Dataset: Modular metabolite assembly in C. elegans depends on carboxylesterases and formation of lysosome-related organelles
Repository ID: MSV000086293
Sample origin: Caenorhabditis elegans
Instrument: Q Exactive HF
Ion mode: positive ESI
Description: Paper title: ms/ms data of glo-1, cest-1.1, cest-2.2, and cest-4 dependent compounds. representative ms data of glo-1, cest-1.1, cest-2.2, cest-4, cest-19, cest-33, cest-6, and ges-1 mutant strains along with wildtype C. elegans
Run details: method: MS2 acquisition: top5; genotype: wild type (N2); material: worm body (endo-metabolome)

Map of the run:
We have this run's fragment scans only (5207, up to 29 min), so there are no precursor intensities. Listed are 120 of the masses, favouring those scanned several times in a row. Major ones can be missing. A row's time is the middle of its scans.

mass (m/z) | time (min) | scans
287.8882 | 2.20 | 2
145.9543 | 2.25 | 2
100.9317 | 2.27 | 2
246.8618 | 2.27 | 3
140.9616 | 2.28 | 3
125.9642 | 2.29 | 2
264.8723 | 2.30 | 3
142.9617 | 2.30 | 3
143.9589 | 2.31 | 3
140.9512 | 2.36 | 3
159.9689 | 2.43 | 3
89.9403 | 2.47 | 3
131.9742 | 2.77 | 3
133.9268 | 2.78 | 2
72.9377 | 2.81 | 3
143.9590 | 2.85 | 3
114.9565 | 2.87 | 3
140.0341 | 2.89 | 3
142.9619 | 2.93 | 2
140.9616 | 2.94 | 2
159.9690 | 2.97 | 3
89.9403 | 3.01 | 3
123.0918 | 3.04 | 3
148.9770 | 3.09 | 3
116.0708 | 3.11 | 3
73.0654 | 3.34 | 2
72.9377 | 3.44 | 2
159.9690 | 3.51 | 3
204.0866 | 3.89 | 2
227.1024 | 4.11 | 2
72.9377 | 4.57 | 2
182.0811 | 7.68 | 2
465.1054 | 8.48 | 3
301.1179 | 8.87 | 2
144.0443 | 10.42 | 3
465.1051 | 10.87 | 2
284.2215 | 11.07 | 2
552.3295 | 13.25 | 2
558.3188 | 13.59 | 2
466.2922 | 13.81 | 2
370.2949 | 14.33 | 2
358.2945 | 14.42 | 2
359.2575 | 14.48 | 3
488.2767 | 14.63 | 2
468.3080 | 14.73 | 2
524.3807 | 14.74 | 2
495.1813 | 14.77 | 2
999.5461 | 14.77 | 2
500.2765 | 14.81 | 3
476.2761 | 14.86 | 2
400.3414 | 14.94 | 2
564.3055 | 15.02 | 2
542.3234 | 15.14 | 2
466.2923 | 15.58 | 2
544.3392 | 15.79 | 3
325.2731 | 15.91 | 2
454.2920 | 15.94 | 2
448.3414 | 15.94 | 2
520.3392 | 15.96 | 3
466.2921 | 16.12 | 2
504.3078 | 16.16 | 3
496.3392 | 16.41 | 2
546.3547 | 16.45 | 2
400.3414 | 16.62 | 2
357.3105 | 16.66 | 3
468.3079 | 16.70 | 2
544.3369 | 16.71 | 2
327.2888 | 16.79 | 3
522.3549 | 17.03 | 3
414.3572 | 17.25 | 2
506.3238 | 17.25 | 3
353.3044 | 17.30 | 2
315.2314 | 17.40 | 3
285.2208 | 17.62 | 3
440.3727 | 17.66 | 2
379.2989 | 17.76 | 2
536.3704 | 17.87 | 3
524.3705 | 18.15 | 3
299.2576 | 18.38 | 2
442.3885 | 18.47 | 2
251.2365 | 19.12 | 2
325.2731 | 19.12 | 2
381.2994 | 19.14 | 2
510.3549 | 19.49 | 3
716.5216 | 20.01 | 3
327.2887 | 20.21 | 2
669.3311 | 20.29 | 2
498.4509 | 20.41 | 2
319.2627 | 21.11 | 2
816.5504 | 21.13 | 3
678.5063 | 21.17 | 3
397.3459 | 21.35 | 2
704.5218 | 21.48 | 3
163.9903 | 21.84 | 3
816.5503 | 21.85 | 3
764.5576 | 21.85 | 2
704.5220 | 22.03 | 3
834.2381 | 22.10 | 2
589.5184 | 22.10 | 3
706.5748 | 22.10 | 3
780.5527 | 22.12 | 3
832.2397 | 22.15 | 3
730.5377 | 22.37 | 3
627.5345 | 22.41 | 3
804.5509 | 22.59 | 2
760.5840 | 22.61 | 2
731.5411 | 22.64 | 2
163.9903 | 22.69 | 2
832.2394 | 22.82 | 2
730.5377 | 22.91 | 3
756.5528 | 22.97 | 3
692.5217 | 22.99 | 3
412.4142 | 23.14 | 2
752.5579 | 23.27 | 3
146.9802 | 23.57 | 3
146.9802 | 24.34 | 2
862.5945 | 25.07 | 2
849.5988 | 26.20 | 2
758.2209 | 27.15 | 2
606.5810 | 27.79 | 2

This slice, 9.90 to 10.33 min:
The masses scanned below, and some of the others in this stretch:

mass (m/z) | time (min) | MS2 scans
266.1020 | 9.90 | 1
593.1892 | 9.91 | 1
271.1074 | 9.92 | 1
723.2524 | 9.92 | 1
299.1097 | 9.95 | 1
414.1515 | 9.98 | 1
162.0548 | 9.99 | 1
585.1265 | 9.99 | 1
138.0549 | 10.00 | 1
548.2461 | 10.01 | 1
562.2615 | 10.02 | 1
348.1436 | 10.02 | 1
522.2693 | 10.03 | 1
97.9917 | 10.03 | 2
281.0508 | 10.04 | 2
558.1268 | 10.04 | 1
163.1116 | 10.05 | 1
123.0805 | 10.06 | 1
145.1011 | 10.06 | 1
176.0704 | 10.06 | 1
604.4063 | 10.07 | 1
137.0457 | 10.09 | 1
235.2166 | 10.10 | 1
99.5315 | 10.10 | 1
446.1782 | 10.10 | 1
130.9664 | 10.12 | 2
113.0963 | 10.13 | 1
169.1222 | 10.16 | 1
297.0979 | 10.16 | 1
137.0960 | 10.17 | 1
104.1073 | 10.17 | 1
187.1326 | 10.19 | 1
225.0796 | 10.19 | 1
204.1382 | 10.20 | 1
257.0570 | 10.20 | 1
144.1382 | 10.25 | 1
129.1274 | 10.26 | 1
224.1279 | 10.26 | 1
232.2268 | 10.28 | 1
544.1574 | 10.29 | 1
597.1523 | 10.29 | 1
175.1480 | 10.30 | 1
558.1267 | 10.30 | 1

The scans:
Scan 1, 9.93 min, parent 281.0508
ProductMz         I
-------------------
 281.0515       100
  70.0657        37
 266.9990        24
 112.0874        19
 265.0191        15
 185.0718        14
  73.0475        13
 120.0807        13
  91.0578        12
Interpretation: Reads as siloxane background ion. A better scan would help confirm this.

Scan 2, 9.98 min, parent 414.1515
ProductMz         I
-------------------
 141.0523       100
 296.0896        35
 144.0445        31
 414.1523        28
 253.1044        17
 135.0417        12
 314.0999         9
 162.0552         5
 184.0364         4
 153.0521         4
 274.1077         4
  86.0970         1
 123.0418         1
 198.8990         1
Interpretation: Not annotated.

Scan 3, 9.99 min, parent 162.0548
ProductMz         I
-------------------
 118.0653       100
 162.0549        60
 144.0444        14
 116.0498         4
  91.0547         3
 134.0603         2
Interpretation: [M+H]+, C9H7NO2, O=C(O)c1c[nH]c2ccccc12, Indole-3-carboxylic acid [level 2]. (Indoles and derivatives).
Peak formulas, by exact mass:
  m/z 91.0547 C7H7+
  m/z 116.0498 C8H6N+
  m/z 118.0653 C8H8N+
  m/z 134.0603 C8H8NO+
  m/z 144.0444 C9H6NO+
  m/z 162.0549 C9H8NO2+ (precursor)

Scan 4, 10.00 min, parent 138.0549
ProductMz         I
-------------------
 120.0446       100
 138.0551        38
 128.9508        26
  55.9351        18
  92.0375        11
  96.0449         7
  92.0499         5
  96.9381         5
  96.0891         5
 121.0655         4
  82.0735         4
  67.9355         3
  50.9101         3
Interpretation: The ion is C7H8NO2+.
Peak formulas, by exact mass:
  m/z 92.0499 C6H6N+
  m/z 96.0449 C5H6NO+
  m/z 120.0446 C7H6NO+
  m/z 138.0551 C7H8NO2+ (precursor)

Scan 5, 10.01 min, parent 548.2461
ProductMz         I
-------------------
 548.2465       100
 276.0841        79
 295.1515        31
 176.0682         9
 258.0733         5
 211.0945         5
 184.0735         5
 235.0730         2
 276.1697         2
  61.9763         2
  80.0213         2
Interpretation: Likely formula C26H39NO10 ([M+Na]+, ion C26H39NNaO10+). Class: Fatty Acyls.
Peak formulas, by exact mass:
  m/z 176.0682 C8H11NNaO2+
  m/z 211.0945 C9H16NaO4+
  m/z 276.0841 C11H16O8+•
  m/z 548.2465 C26H39NNaO10+ (precursor)

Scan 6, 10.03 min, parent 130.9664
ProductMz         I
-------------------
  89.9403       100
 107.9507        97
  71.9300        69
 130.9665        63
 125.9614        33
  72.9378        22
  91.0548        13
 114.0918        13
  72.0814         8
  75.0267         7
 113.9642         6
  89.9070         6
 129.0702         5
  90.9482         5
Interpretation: Reads as inorganic or metal-containing ion.

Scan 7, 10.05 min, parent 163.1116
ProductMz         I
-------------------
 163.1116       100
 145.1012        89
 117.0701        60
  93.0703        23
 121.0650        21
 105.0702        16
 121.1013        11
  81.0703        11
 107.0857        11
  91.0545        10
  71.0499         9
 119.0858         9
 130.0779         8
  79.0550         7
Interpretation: The ion is C11H15O+.
Peak formulas, by exact mass:
  m/z 71.0499 C4H7O+
  m/z 79.0550 C6H7+
  m/z 81.0703 C6H9+
  m/z 91.0545 C7H7+
  m/z 93.0703 C7H9+
  m/z 105.0702 C8H9+
  m/z 107.0857 C8H11+
  m/z 117.0701 C9H9+
  m/z 119.0858 C9H11+
  m/z 121.0650 C8H9O+
  m/z 121.1013 C9H13+
  m/z 145.1012 C11H13+
  m/z 163.1116 C11H15O+ (precursor)

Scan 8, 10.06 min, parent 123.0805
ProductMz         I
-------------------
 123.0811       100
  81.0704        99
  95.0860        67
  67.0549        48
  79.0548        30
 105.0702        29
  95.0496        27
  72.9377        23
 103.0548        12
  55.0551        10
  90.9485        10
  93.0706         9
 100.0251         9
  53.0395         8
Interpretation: The ion is C8H11O+.
Peak formulas, by exact mass:
  m/z 53.0395 C4H5+
  m/z 55.0551 C4H7+
  m/z 67.0549 C5H7+
  m/z 79.0548 C6H7+
  m/z 81.0704 C6H9+
  m/z 93.0706 C7H9+
  m/z 95.0496 C6H7O+
  m/z 95.0860 C7H11+
  m/z 105.0702 C8H9+
  m/z 123.0811 C8H11O+ (precursor)

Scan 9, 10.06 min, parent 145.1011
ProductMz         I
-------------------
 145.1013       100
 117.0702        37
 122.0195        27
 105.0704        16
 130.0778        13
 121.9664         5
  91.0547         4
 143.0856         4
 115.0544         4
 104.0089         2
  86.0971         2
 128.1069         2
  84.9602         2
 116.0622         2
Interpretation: The ion is C11H13+.
Candidates for C11H14O [M+H-H2O]+, with the chance of each:
  4-methyl-1,2,3,4-tetrahydronaphthalen-1-ol, CC1CCC(O)c2ccccc21: 0.07
  1-methyl-3,4-dihydro-2H-naphthalen-1-ol, CC1(O)CCCc2ccccc21: 0.07
  2,2-dimethyl-1,3-dihydroinden-1-ol, CC1(C)Cc2ccccc2C1O: 0.03
  other: 0.83
Peak formulas, by exact mass:
  m/z 91.0547 C7H7+
  m/z 105.0704 C8H9+
  m/z 115.0544 C9H7+
  m/z 117.0702 C9H9+
  m/z 130.0778 C10H10+•
  m/z 145.1013 C11H13+ (precursor)

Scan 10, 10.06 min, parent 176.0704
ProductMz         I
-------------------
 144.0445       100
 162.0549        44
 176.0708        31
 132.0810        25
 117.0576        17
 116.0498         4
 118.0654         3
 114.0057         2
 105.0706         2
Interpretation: The ion is C10H10NO2+. Class: Indoles and derivatives.
Peak formulas, by exact mass:
  m/z 117.0576 C8H7N+•
  m/z 132.0810 C9H10N+
  m/z 144.0445 C9H6NO+
  m/z 162.0549 C9H8NO2+
  m/z 176.0708 C10H10NO2+ (precursor)

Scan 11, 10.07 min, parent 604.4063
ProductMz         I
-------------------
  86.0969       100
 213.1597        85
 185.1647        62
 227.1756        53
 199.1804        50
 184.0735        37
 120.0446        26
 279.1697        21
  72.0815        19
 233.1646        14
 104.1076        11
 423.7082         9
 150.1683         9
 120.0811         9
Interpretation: Fragments with one fitting formula: 120.0811 C8H10N+, 104.1076 C5H14NO+, 86.0969 C5H12N+, 72.0815 C4H10N+.

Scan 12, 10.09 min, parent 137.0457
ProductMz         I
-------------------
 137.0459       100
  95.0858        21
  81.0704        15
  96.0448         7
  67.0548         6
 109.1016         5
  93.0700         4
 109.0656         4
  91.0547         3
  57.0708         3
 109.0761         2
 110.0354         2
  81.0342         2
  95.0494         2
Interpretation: Likely formula C5H4N4O ([M+H]+, ion C5H5N4O+).

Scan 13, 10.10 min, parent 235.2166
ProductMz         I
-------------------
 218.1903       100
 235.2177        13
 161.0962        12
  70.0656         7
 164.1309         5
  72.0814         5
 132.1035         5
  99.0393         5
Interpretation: Likely formula C15H26N2 ([M+H]+, ion C15H27N2+).
Peak formulas, by exact mass:
  m/z 70.0656 C4H8N+
  m/z 72.0814 C4H10N+
  m/z 218.1903 C15H24N+
  m/z 235.2177 C15H27N2+ (precursor)

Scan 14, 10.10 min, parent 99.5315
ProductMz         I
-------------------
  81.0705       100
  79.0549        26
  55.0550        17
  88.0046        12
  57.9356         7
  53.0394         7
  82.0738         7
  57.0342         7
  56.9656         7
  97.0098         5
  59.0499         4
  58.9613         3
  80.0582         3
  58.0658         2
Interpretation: No annotation.

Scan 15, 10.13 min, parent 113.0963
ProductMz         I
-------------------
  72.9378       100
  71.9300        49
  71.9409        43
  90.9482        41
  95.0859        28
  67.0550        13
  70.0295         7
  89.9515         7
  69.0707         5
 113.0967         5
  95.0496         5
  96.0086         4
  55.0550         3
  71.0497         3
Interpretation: Best ion formula, uncertain: C7H13O+. Much of the strong signal is not assigned to this ion.

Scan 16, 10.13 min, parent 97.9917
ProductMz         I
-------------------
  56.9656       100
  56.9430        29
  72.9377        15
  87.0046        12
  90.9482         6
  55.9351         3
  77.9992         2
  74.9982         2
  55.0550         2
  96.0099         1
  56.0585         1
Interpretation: Reads as inorganic or metal-containing ion.

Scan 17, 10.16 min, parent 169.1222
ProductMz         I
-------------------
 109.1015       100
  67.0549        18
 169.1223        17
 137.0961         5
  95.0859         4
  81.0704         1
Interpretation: The ion is C10H17O2+.
Peak formulas, by exact mass:
  m/z 67.0549 C5H7+
  m/z 95.0859 C7H11+
  m/z 109.1015 C8H13+
  m/z 137.0961 C9H13O+
  m/z 169.1223 C10H17O2+ (precursor)

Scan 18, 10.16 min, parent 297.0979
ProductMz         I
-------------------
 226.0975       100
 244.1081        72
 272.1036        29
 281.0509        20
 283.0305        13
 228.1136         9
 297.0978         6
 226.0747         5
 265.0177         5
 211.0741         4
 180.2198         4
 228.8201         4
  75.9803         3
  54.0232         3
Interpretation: Best ion formula, uncertain: C15H13N4O3+. Another ion of the same compound would help confirm this. Much of the strong signal is not assigned to this ion.

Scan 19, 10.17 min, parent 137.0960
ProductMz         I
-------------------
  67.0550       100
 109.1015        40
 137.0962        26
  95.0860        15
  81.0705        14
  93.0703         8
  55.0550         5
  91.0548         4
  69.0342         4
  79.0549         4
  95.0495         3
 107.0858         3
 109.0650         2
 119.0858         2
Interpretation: The ion is C9H13O+.
Peak formulas, by exact mass:
  m/z 55.0550 C4H7+
  m/z 67.0550 C5H7+
  m/z 69.0342 C4H5O+
  m/z 81.0705 C6H9+
  m/z 91.0548 C7H7+
  m/z 93.0703 C7H9+
  m/z 95.0860 C7H11+
  m/z 109.1015 C8H13+
  m/z 137.0962 C9H13O+ (precursor)

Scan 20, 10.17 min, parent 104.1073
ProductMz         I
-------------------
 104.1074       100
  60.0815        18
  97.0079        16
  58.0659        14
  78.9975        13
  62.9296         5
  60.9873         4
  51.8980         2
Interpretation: Tentatively Choline, C[N+](C)(C)CCO or a related isomer (C5H14NO, [M]+).

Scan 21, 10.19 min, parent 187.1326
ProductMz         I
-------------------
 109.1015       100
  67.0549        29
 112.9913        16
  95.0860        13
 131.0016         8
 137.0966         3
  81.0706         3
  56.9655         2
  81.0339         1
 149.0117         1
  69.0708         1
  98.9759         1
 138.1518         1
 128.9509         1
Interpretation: Likely formula C10H18O3 ([M+H]+, ion C10H19O3+).
Candidates for C10H18O3 [M+H]+, with the chance of each:
  Methyl 9-oxononanoate, COC(=O)CCCCCCCC=O: 0.17
  other: 0.83
Peak formulas, by exact mass:
  m/z 67.0549 C5H7+
  m/z 95.0860 C7H11+
  m/z 109.1015 C8H13+

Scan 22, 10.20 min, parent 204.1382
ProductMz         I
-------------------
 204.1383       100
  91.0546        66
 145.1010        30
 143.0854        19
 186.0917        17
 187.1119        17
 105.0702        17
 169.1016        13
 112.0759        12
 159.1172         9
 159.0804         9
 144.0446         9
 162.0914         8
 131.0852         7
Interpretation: Likely formula C13H17NO ([M+H]+, ion C13H18NO+).
Peak formulas, by exact mass:
  m/z 91.0546 C7H7+
  m/z 105.0702 C8H9+
  m/z 112.0759 C6H10NO+
  m/z 131.0852 C10H11+
  m/z 143.0854 C11H11+
  m/z 145.1010 C11H13+
  m/z 159.0804 C11H11O+
  m/z 159.1172 C12H15+
  m/z 162.0914 C10H12NO+
  m/z 169.1016 C13H13+
  m/z 187.1119 C13H15O+
  m/z 204.1383 C13H18NO+ (precursor)

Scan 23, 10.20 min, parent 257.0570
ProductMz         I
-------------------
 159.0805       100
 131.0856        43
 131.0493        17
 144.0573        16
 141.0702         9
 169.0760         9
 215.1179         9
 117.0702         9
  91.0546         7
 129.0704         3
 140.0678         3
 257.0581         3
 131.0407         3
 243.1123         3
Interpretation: Best ion formula, uncertain: C11H14O5P+.
Peak formulas, by exact mass:
  m/z 91.0546 C7H7+
  m/z 117.0702 C9H9+
  m/z 131.0493 C9H7O+
  m/z 131.0856 C10H11+
  m/z 141.0702 C11H9+
  m/z 144.0573 C10H8O+•
  m/z 159.0805 C11H11O+
  m/z 257.0581 C11H14O5P+ (precursor)

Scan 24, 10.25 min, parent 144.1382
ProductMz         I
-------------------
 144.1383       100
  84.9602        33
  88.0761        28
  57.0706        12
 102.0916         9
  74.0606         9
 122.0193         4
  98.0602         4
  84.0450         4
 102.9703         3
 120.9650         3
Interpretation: Likely formula C8H17NO ([M+H]+, ion C8H18NO+). Class: Fatty Acyls.
Candidates for C8H17NO [M+H]+, with the chance of each:
  Octanamide, CCCCCCCC(N)=O: 0.50
  4-ethylhexanamide, CCC(CC)CCC(N)=O: 0.03
  other: 0.47
Peak formulas, by exact mass:
  m/z 57.0706 C4H9+
  m/z 74.0606 C3H8NO+
  m/z 88.0761 C4H10NO+
  m/z 102.0916 C5H12NO+
  m/z 144.1383 C8H18NO+ (precursor)

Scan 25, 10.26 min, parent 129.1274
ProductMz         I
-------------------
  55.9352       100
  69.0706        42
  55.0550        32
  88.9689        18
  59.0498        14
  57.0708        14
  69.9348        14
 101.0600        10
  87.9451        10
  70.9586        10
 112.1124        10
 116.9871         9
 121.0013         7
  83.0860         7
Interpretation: Likely formula C8H16O ([M+H]+, ion C8H17O+).

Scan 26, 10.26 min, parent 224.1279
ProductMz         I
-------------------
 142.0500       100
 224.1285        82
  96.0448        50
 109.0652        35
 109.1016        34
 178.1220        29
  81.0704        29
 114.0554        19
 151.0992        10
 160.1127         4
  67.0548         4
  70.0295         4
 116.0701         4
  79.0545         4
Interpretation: The ion is C12H18NO3+. Class: Carboxylic acids and derivatives.
Peak formulas, by exact mass:
  m/z 67.0548 C5H7+
  m/z 70.0295 C3H4NO+
  m/z 81.0704 C6H9+
  m/z 96.0448 C5H6NO+
  m/z 109.0652 C7H9O+
  m/z 109.1016 C8H13+
  m/z 114.0554 C5H8NO2+
  m/z 142.0500 C6H8NO3+
  m/z 151.0992 C9H13NO+•
  m/z 160.1127 C11H14N+
  m/z 224.1285 C12H18NO3+ (precursor)

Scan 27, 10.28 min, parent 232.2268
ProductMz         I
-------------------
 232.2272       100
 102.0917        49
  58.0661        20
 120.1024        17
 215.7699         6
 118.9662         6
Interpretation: Likely formula C13H29NO2 ([M+H]+, ion C13H30NO2+).
Peak formulas, by exact mass:
  m/z 58.0661 C3H8N+
  m/z 102.0917 C5H12NO+
  m/z 120.1024 C5H14NO2+
  m/z 232.2272 C13H30NO2+ (precursor)

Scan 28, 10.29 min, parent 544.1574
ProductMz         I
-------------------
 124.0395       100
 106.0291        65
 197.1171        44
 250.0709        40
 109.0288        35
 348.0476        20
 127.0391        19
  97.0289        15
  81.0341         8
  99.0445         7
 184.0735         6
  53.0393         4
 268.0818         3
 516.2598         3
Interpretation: Fragments with one fitting formula: 127.0391 C6H7O3+, 124.0395 C6H6NO2+, 109.0288 C6H5O2+, 99.0445 C5H7O2+, 97.0289 C5H5O2+, 81.0341 C5H5O+.

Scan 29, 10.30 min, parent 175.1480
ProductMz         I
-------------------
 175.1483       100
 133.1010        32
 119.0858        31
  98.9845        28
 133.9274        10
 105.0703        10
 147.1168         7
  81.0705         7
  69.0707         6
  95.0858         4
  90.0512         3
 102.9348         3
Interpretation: The ion is C13H19+.
Candidates for C13H20O [M+H-H2O]+, with the chance of each:
  Ionone, CC(=O)C=CC1C(C)=CCCC1(C)C: 0.10
  2,4,7-Tridecatrienal, CCCCCC=CCC=CC=CC=O: 0.06
  CCC=CC=CC=CC=CC(O)CC (in silico): 0.04
  6-prop-1-en-2-yl-2,3,4,4a,5,6,7,8-octahydronaphthalen-2-ol, C=C(C)C1CCC2=CC(O)CCC2C1: 0.04
  C=CC=CCC(O)C=CC=CCCC (in silico): 0.03
  other: 0.73
Peak formulas, by exact mass:
  m/z 69.0707 C5H9+
  m/z 81.0705 C6H9+
  m/z 95.0858 C7H11+
  m/z 105.0703 C8H9+
  m/z 119.0858 C9H11+
  m/z 133.1010 C10H13+
  m/z 147.1168 C11H15+
  m/z 175.1483 C13H19+ (precursor)

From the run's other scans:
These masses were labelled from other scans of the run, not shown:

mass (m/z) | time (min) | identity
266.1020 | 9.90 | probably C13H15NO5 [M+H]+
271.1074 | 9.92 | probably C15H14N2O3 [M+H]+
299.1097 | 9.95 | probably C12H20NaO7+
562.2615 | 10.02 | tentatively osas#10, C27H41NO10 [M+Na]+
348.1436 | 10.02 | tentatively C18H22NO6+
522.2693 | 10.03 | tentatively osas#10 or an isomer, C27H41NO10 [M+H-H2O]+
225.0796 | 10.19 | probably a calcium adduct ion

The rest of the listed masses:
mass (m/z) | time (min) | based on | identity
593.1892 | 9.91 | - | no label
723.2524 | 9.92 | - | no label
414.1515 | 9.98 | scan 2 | no label
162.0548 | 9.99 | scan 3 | putatively Indole-3-carboxylic acid, C9H7NO2 [M+H]+
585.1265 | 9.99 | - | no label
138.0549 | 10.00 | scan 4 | C7H8NO2+
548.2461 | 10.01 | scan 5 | probably C26H39NO10 [M+Na]+
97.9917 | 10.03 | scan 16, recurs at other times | probably an inorganic or metal-containing ion (perhaps background, or a peak's tail)
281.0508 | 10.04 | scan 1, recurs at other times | probably a siloxane background ion (perhaps background, or a peak's tail)
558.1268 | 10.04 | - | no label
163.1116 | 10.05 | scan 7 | C11H15O+
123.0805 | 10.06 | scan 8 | C8H11O+
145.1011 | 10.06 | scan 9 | C11H13+
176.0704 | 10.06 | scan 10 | C10H10NO2+
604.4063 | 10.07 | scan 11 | no label
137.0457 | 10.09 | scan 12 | probably C5H4N4O [M+H]+
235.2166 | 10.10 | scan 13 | probably C15H26N2 [M+H]+
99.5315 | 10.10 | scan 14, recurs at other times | no label (perhaps background, or a peak's tail)
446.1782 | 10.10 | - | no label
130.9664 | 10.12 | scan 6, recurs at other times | probably an inorganic or metal-containing ion (perhaps background, or a peak's tail)
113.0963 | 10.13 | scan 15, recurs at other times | tentatively C7H13O+ (the spectrum may be mixed) (perhaps background, or a peak's tail)
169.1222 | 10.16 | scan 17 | C10H17O2+
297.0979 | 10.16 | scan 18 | tentatively C15H13N4O3+ (the spectrum may be mixed)
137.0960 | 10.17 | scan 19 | C9H13O+
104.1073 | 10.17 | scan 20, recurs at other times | tentatively Choline or an isomer, C5H14NO [M]+ (perhaps background, or a peak's tail)
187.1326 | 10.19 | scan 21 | probably C10H18O3 [M+H]+
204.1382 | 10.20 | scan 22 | probably C13H17NO [M+H]+
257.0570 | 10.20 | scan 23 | tentatively C11H14O5P+
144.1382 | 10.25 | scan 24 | probably C8H17NO [M+H]+
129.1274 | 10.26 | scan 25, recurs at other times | probably C8H16O [M+H]+ (perhaps background, or a peak's tail)
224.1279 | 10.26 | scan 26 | C12H18NO3+
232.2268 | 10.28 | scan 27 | probably C13H29NO2 [M+H]+
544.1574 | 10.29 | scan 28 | no label
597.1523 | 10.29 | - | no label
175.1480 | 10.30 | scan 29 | C13H19+
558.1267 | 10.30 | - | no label